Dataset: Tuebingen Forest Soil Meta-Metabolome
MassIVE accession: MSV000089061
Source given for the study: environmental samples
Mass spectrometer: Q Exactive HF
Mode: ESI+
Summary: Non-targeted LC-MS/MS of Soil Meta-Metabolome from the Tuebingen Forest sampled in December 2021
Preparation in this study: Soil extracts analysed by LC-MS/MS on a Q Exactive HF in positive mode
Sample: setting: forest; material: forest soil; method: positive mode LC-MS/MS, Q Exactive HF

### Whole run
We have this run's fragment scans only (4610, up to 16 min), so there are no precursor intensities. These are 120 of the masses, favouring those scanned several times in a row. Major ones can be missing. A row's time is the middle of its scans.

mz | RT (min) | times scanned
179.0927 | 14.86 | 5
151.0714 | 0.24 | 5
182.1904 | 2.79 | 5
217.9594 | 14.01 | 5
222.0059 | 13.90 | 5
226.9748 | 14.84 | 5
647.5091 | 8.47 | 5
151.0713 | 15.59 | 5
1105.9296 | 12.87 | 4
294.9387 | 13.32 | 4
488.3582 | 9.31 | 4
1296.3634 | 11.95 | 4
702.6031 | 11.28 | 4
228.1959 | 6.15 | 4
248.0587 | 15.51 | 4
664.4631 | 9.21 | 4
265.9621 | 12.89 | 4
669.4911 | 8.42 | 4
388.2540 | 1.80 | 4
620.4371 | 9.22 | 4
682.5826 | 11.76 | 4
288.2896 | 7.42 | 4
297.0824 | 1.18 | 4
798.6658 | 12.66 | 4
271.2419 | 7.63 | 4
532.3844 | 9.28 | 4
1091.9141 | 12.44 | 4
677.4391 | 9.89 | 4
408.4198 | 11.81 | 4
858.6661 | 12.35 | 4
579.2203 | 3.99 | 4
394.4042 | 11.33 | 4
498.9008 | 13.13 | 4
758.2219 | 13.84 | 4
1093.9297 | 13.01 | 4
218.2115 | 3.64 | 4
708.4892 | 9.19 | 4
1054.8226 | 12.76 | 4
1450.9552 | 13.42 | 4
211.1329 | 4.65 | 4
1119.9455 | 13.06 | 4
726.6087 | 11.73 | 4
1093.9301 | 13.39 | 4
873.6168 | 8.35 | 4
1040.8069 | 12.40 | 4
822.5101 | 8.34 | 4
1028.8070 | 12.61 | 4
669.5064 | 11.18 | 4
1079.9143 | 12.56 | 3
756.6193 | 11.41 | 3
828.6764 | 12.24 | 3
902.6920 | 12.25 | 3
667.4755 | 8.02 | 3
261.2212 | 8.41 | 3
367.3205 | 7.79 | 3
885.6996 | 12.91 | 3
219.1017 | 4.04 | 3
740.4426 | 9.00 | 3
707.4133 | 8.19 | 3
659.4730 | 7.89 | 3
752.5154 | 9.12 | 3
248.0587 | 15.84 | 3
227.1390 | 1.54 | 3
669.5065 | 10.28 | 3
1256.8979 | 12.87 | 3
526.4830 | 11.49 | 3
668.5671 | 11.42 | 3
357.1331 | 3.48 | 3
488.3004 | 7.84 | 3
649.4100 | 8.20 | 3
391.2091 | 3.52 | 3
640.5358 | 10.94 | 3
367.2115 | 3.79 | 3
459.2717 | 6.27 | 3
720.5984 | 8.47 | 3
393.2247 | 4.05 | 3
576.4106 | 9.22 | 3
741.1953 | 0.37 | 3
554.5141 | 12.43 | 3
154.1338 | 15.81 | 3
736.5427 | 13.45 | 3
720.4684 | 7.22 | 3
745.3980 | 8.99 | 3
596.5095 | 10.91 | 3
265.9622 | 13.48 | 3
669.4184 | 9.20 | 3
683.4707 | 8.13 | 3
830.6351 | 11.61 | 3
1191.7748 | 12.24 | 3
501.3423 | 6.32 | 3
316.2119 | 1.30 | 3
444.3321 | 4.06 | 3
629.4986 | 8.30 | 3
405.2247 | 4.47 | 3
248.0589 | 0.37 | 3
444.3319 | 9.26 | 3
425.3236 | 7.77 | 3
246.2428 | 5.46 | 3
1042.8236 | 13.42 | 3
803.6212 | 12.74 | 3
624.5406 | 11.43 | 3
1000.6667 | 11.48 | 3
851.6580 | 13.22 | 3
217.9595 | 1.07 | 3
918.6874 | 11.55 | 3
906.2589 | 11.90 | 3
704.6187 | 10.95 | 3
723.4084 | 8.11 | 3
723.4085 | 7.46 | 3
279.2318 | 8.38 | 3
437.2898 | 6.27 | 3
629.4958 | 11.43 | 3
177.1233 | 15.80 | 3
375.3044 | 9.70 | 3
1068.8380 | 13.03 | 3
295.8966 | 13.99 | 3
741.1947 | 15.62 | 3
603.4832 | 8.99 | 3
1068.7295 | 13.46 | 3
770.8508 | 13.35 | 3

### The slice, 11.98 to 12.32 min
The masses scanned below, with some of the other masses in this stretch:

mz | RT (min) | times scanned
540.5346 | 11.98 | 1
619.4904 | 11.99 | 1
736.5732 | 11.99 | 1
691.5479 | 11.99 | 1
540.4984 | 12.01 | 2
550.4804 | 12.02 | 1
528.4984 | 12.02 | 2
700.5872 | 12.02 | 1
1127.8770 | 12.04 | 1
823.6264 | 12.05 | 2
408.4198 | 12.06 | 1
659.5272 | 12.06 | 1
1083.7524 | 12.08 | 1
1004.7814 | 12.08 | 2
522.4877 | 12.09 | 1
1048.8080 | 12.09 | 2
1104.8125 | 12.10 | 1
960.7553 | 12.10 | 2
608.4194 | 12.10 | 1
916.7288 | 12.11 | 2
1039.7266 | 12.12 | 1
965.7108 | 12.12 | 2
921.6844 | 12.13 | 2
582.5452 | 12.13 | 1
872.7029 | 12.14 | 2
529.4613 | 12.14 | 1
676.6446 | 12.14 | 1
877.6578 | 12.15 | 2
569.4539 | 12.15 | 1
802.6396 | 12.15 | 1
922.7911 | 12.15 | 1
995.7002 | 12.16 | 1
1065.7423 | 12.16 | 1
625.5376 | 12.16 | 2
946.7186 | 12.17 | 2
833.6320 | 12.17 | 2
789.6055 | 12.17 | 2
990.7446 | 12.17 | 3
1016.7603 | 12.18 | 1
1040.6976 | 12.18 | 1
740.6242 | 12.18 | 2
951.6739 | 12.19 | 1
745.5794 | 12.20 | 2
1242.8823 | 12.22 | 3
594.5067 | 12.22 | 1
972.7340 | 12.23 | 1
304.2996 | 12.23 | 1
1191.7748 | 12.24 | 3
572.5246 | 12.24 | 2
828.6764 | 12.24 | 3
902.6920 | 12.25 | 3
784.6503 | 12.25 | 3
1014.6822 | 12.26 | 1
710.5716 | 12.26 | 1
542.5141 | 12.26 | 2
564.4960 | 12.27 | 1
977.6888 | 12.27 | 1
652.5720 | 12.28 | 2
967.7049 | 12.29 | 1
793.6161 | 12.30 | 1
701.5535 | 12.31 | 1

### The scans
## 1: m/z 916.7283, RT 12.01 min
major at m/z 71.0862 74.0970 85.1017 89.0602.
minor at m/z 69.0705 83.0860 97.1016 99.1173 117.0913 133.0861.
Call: Low-mass fragments fit 117.0913 C6H13O2+, 99.1173 C7H15+, 97.1016 C7H13+, 89.0602 C4H9O2+, 85.1017 C6H13+. Possible markers: 89.0602 (polyethylene glycol unit). Formula: undetermined. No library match.

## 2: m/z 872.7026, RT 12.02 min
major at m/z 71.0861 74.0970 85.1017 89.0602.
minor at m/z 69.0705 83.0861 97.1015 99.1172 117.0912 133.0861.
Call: Low-mass fragments fit 117.0912 C6H13O2+, 99.1172 C7H15+, 97.1015 C7H13+, 89.0602 C4H9O2+, 85.1017 C6H13+. Possible markers: 89.0602 (polyethylene glycol unit). Formula: undetermined. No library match.

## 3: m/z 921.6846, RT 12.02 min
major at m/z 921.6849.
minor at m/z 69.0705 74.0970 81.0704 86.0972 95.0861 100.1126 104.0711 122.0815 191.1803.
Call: Low-mass fragments fit 122.0815 C4H12NO3+, 104.0711 C4H10NO2+, 100.1126 C6H14N+, 95.0861 C7H11+, 81.0704 C6H9+. Formula: undetermined. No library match.

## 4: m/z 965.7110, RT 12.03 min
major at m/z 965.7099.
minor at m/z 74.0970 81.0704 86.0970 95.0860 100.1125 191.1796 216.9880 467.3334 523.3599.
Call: Low-mass fragments fit 100.1125 C6H14N+, 95.0860 C7H11+, 86.0970 C5H12N+, 81.0704 C6H9+, 74.0970 C4H12N+. Possible markers: 86.0970 (leucine or isoleucine immonium). Formula: undetermined. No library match.

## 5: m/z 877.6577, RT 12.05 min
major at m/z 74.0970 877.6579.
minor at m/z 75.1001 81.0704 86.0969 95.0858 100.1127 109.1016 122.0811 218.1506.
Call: Low-mass fragments fit 109.1016 C8H13+, 95.0858 C7H11+, 86.0969 C5H12N+, 81.0704 C6H9+, 74.0970 C4H12N+. Formula: undetermined. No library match.

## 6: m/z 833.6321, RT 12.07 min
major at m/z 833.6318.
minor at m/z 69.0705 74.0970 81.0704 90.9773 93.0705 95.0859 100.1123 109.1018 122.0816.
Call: Low-mass fragments fit 122.0816 C4H12NO3+, 109.1018 C8H13+, 95.0859 C7H11+, 81.0704 C6H9+, 74.0970 C4H12N+. Formula: undetermined. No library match.

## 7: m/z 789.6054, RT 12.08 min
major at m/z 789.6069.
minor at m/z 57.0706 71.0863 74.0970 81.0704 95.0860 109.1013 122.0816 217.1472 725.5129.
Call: Low-mass fragments fit 122.0816 C4H12NO3+, 109.1013 C8H13+, 95.0860 C7H11+, 81.0704 C6H9+. Formula: undetermined. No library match.

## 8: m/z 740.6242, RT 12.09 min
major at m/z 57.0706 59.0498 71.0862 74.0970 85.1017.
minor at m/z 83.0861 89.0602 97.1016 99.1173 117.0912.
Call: Peaks explained: 71.0862 C5H11+, 57.0706 C4H9+. Tentative composition C40H86NO10+. Estimated probability 0.67.

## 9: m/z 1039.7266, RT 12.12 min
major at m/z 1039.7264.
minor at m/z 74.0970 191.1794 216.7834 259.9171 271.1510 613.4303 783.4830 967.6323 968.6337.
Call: Formula: undetermined. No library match.

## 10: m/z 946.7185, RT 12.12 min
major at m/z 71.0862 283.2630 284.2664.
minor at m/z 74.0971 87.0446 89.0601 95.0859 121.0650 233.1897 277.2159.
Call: Ion C52H100NO13+, likely [M+NH4]+ of C52H96O13; structure open. Estimated probability 0.90. Likely class: Benzene and substituted derivatives.
Structure candidates for C52H96O13 [M+NH4]+, most likely first:
- CCCCCCCCCCCCCCCC(=O)OCCOCCOCCOCCOCCOCCOCCOCCOCCOCCOCCOc1ccc(CCCCCCCC)cc1, p=0.47
- none of these, p=0.53

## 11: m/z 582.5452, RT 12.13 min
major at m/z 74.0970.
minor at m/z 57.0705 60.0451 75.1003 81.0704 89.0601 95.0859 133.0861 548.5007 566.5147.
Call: Tentative composition C36H72NO4+. Estimated probability 0.75.

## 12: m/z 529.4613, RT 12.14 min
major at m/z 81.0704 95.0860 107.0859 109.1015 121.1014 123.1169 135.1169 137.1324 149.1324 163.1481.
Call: Composition C35H61O3+; not identified further. Estimated probability 0.99. Likely class: Prenol lipids.

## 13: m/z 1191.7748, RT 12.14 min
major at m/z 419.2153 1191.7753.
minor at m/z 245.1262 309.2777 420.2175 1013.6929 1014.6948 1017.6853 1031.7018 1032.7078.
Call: Formula: undetermined. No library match.

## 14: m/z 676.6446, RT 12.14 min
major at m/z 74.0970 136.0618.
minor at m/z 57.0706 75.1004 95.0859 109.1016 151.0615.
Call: Low-mass fragments fit 151.0615 C6H7N4O+, 136.0618 C5H6N5+. Possible markers: 136.0618 (protonated adenine). Formula: undetermined. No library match.

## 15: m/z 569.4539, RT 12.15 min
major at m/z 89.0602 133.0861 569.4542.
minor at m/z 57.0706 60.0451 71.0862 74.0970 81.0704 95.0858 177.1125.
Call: Low-mass fragments fit 95.0858 C7H11+, 89.0602 C4H9O2+, 81.0704 C6H9+. Possible markers: 89.0602 (polyethylene glycol unit). Formula: undetermined. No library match.

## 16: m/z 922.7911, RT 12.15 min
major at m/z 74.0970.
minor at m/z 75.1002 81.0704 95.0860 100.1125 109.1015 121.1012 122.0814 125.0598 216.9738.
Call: Low-mass fragments fit 125.0598 C7H9O2+, 122.0814 C4H12NO3+, 100.1125 C6H14N+, 95.0860 C7H11+, 81.0704 C6H9+. Formula: undetermined. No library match.

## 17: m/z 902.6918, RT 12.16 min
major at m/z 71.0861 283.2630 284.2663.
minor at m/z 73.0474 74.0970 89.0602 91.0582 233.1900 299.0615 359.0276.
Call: [M+NH4]+ of C50H92O12; a weak lead is CCCCCCCCCCCCCCCC(=O)OCCOCCOCCOCCOCCOCCOCCOCCOCCOCCOc1ccc(CCCCCCCC)cc1 or something close to it. Estimated probability 0.64.

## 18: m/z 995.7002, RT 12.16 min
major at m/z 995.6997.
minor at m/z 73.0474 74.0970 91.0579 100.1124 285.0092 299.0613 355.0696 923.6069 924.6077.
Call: Low-mass fragments fit 100.1124 C6H14N+. Formula: undetermined. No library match.

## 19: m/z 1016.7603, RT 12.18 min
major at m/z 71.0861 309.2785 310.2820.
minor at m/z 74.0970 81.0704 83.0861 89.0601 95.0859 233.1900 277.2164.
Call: Low-mass fragments fit 95.0859 C7H11+, 89.0601 C4H9O2+, 83.0861 C6H11+, 81.0704 C6H9+. Formula: undetermined. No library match.

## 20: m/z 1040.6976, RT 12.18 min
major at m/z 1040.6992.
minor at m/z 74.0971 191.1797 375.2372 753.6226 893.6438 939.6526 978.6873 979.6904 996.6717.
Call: Formula: undetermined. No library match.

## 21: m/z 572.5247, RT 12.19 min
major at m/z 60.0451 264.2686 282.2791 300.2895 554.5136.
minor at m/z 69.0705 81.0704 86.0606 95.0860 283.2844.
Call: Fragments: 282.2791 C18H36NO+, 264.2686 C18H34N+, 60.0451 C2H6NO+. Ion C34H70NO5+, likely [M+H]+ of C34H69NO5; structure open. Estimated probability 0.96. Likely class: Sphingolipids.

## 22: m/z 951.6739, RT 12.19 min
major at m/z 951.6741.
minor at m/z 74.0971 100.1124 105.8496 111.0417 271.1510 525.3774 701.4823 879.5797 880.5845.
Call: Elutes with scan 10, and together they fit one molecule, C52H96O13, as [M+NH4]+ there and [M+Na]+ here. That would make the ion C52H96NaO13+.

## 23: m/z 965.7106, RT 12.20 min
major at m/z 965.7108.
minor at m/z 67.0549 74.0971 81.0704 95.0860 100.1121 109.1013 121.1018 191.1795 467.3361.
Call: Low-mass fragments fit 109.1013 C8H13+, 100.1121 C6H14N+, 95.0860 C7H11+, 81.0704 C6H9+. Formula: undetermined. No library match.

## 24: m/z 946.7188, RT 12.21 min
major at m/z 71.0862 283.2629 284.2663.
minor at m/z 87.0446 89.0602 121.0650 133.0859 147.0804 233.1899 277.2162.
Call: Assigned ions: 283.2629 C18H35O2+, 233.1899 C16H25O+, 71.0862 C5H11+. Ion C52H100NO13+, likely [M+NH4]+ of C52H96O13; structure open. Estimated probability 0.90.
Structure candidates for C52H96O13 [M+NH4]+, most likely first:
- CCCCCCCCCCCCCCCC(=O)OCCOCCOCCOCCOCCOCCOCCOCCOCCOCCOCCOc1ccc(CCCCCCCC)cc1, p=0.47
- none of these, p=0.53

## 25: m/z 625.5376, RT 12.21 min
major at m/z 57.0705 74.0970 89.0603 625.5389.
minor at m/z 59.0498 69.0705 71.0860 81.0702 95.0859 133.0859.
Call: Low-mass fragments fit 95.0859 C7H11+, 89.0603 C4H9O2+, 81.0702 C6H9+, 71.0860 C5H11+. Possible markers: 89.0603 (polyethylene glycol unit). Formula: undetermined. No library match.

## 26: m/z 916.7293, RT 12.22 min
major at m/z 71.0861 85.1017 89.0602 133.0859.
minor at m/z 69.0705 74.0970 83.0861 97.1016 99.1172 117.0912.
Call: Low-mass fragments fit 117.0912 C6H13O2+, 99.1172 C7H15+, 97.1016 C7H13+, 89.0602 C4H9O2+, 85.1017 C6H13+. Possible markers: 89.0602 (polyethylene glycol unit). Formula: undetermined. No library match.

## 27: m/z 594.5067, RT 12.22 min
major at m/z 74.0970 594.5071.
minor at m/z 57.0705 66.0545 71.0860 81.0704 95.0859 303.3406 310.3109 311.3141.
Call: Comes out with scan 21, and together they fit one molecule, C34H69NO5, as [M+H]+ there and [M+Na]+ here. Lipid Cer 34:0;O4 (C34H69NO5, [M+Na]+); chains and positions are not fixed. Another ion of the same compound would help confirm this. Estimated probability 0.92.

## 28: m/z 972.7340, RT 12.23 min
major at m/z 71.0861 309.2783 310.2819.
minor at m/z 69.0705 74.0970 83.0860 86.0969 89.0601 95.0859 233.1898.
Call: Low-mass fragments fit 95.0859 C7H11+, 89.0601 C4H9O2+, 86.0969 C5H12N+, 83.0860 C6H11+, 74.0970 C4H12N+. Formula: undetermined. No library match.

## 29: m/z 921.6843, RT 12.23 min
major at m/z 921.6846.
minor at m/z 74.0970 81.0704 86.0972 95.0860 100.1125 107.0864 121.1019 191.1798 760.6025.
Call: Low-mass fragments fit 100.1125 C6H14N+, 95.0860 C7H11+, 81.0704 C6H9+. Formula: undetermined. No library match.

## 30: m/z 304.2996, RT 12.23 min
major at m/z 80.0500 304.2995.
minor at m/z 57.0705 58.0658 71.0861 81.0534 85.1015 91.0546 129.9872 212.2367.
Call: [M]+ of C21H38N: Cetylpyridinium, CCCCCCCCCCCCCCCC[n+]1ccccc1, or an isomer much like it. Estimated probability 0.92.

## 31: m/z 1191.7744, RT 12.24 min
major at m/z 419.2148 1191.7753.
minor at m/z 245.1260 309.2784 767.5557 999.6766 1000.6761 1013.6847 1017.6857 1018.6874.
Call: Formula: undetermined. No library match.

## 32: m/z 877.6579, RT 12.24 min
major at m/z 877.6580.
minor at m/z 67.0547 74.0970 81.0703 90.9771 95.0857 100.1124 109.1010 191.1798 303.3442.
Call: Low-mass fragments fit 109.1010 C8H13+, 100.1124 C6H14N+, 95.0857 C7H11+, 81.0703 C6H9+, 67.0547 C5H7+. Formula: undetermined. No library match.

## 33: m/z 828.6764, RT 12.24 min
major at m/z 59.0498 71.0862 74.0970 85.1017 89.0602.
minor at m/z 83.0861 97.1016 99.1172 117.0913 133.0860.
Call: Low-mass fragments fit 117.0913 C6H13O2+, 99.1172 C7H15+, 97.1016 C7H13+, 89.0602 C4H9O2+, 85.1017 C6H13+. Possible markers: 89.0602 (polyethylene glycol unit). Formula: undetermined. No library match.

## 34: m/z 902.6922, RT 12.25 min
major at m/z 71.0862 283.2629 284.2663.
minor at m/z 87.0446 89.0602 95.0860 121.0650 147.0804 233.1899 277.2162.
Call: [M+NH4]+ of C50H92O12; a weak lead is CCCCCCCCCCCCCCCC(=O)OCCOCCOCCOCCOCCOCCOCCOCCOCCOCCOc1ccc(CCCCCCCC)cc1 or something close to it. Estimated probability 0.68.

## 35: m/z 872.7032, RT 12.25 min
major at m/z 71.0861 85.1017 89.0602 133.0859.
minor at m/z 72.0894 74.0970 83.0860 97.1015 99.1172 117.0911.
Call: Low-mass fragments fit 99.1172 C7H15+, 97.1015 C7H13+, 89.0602 C4H9O2+, 85.1017 C6H13+, 74.0970 C4H12N+. Possible markers: 89.0602 (polyethylene glycol unit). Formula: undetermined. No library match.

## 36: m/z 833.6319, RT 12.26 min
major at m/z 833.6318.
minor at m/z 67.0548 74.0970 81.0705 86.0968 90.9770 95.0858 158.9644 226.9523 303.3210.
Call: Low-mass fragments fit 95.0858 C7H11+, 86.0968 C5H12N+, 74.0970 C4H12N+. Possible markers: 86.0968 (leucine or isoleucine immonium). Formula: undetermined. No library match.

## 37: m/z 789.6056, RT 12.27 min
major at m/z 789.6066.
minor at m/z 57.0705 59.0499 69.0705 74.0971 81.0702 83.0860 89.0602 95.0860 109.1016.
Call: Low-mass fragments fit 109.1016 C8H13+, 95.0860 C7H11+, 89.0602 C4H9O2+, 83.0860 C6H11+, 81.0702 C6H9+. Possible markers: 89.0602 (polyethylene glycol unit). Formula: undetermined. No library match.

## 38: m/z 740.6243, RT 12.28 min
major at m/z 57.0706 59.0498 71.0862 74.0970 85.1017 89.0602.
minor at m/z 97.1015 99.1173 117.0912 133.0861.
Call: Assigned ions: 85.1017 C6H13+, 71.0862 C5H11+, 59.0498 C3H7O+, 57.0706 C4H9+. Tentative composition C40H86NO10+. Estimated probability 0.67.
Structure candidates for C40H82O10 [M+NH4]+, most likely first:
- CCCCCCCCCCCCCOCC(C)OCC(C)OCC(C)OCC(C)OCC(C)OCC(C)OCC(C)OCC(C)OCC(C)O (in silico), p=0.08
- CCCCCCCCCCCCCCCCOCC(C)OCC(C)OCC(C)OCC(C)OCC(C)OCC(C)OCCOCCOCCO (in silico), p=0.03
- none of these, p=0.89

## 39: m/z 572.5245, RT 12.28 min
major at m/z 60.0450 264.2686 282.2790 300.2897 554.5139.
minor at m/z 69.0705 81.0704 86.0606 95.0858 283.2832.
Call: Elutes with scan 27, and together they fit one molecule, C34H69NO5, as [M+Na]+ there and [M+H]+ here. The ion is then C34H70NO5+.

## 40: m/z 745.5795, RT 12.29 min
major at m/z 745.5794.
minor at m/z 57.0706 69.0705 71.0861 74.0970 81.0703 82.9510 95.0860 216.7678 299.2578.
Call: Low-mass fragments fit 95.0860 C7H11+, 81.0703 C6H9+. Formula: undetermined. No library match.

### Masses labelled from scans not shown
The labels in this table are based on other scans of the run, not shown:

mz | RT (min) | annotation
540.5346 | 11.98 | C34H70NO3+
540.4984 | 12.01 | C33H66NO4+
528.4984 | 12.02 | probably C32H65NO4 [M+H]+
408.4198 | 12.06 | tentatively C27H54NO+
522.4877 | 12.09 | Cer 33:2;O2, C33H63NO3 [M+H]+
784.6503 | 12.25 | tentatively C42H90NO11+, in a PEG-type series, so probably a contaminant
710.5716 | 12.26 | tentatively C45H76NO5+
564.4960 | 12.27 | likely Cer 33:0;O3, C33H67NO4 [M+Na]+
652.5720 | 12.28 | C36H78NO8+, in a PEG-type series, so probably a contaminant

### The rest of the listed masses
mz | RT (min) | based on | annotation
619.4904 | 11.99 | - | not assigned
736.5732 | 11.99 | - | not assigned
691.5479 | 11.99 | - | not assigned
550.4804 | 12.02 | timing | probably [M+Na]+ of the molecule that gives 528.4984 (C32H65NO4)
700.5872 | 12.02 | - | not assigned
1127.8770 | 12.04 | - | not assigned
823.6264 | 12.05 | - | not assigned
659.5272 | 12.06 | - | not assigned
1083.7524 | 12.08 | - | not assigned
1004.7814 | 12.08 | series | likely an ethoxylated polymer, one of a series 44.026 Da apart in neutral mass
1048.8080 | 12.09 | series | likely an ethoxylated polymer, one of a series 44.026 Da apart in neutral mass
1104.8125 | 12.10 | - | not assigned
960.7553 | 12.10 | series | likely an ethoxylated polymer, one of a series 44.026 Da apart in neutral mass
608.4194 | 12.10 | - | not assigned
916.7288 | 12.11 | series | likely an ethoxylated polymer, one of a series 44.026 Da apart in neutral mass
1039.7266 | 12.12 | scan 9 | not assigned
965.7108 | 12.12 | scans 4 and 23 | not assigned
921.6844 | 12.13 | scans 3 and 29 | not assigned
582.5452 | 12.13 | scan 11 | tentatively C36H72NO4+
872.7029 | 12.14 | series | likely an ethoxylated polymer, one of a series 44.026 Da apart in neutral mass
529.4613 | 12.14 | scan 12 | C35H61O3+
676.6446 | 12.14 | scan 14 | not assigned
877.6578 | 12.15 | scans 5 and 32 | not assigned
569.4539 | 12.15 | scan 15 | not assigned
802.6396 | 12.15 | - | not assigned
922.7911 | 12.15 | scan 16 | not assigned
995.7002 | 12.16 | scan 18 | not assigned
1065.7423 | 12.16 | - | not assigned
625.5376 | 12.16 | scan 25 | not assigned
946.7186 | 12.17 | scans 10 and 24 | probably C52H96O13 [M+NH4]+
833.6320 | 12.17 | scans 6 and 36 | not assigned
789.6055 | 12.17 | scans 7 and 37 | not assigned
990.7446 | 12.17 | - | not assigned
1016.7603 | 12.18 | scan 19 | not assigned
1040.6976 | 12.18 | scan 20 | not assigned
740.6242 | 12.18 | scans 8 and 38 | tentatively C40H86NO10+, in a PEG-type series, so probably a contaminant
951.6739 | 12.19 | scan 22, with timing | probably [M+Na]+ of the molecule that gives 946.7186 (C52H96O13)
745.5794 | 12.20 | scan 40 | not assigned
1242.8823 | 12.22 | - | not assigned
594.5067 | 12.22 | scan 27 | likely Cer 34:0;O4, C34H69NO5 [M+Na]+
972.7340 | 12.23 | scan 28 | not assigned
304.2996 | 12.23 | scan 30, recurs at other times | Cetylpyridinium or an isomer, C21H38N [M]+, usually a lab contaminant (perhaps background, or a peak's tail)
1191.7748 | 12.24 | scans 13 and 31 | not assigned
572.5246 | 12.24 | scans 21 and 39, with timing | probably [M+H]+ of the molecule that gives 594.5067 (likely Cer 34:0;O4)
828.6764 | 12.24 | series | likely an ethoxylated polymer, one of a series 44.026 Da apart in neutral mass
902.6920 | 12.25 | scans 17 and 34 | tentatively CCCCCCCCCCCCCCCC(=O)OCCOCCOCCOCCOCCOCCOCCOCCOCCOCCOc1ccc(CCCCCCCC)cc1 or an isomer, C50H92O12 [M+NH4]+, usually a lab contaminant
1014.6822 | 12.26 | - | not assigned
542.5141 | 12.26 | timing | probably [M+H]+ of the molecule that gives 564.4960 (likely Cer 33:0;O3)
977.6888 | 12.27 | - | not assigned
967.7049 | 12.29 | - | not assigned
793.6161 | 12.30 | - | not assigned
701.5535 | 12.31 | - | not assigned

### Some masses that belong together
- At 12.02 min, 2 masses probably come from one molecule, C32H65NO4: 528.4984 [M+H]+ and 550.4804 [M+Na]+.
- At 12.17 min, 2 masses probably come from one molecule, C52H96O13: 946.7186 [M+NH4]+ and 951.6739 [M+Na]+.
- At 12.22 min, 2 masses probably come from one molecule, likely Cer 34:0;O4 (C34H69NO5): 594.5067 [M+Na]+ and 572.5246 [M+H]+.
- At 12.27 min, 2 masses probably come from one molecule, likely Cer 33:0;O3 (C33H67NO4): 564.4960 [M+Na]+ and 542.5141 [M+H]+.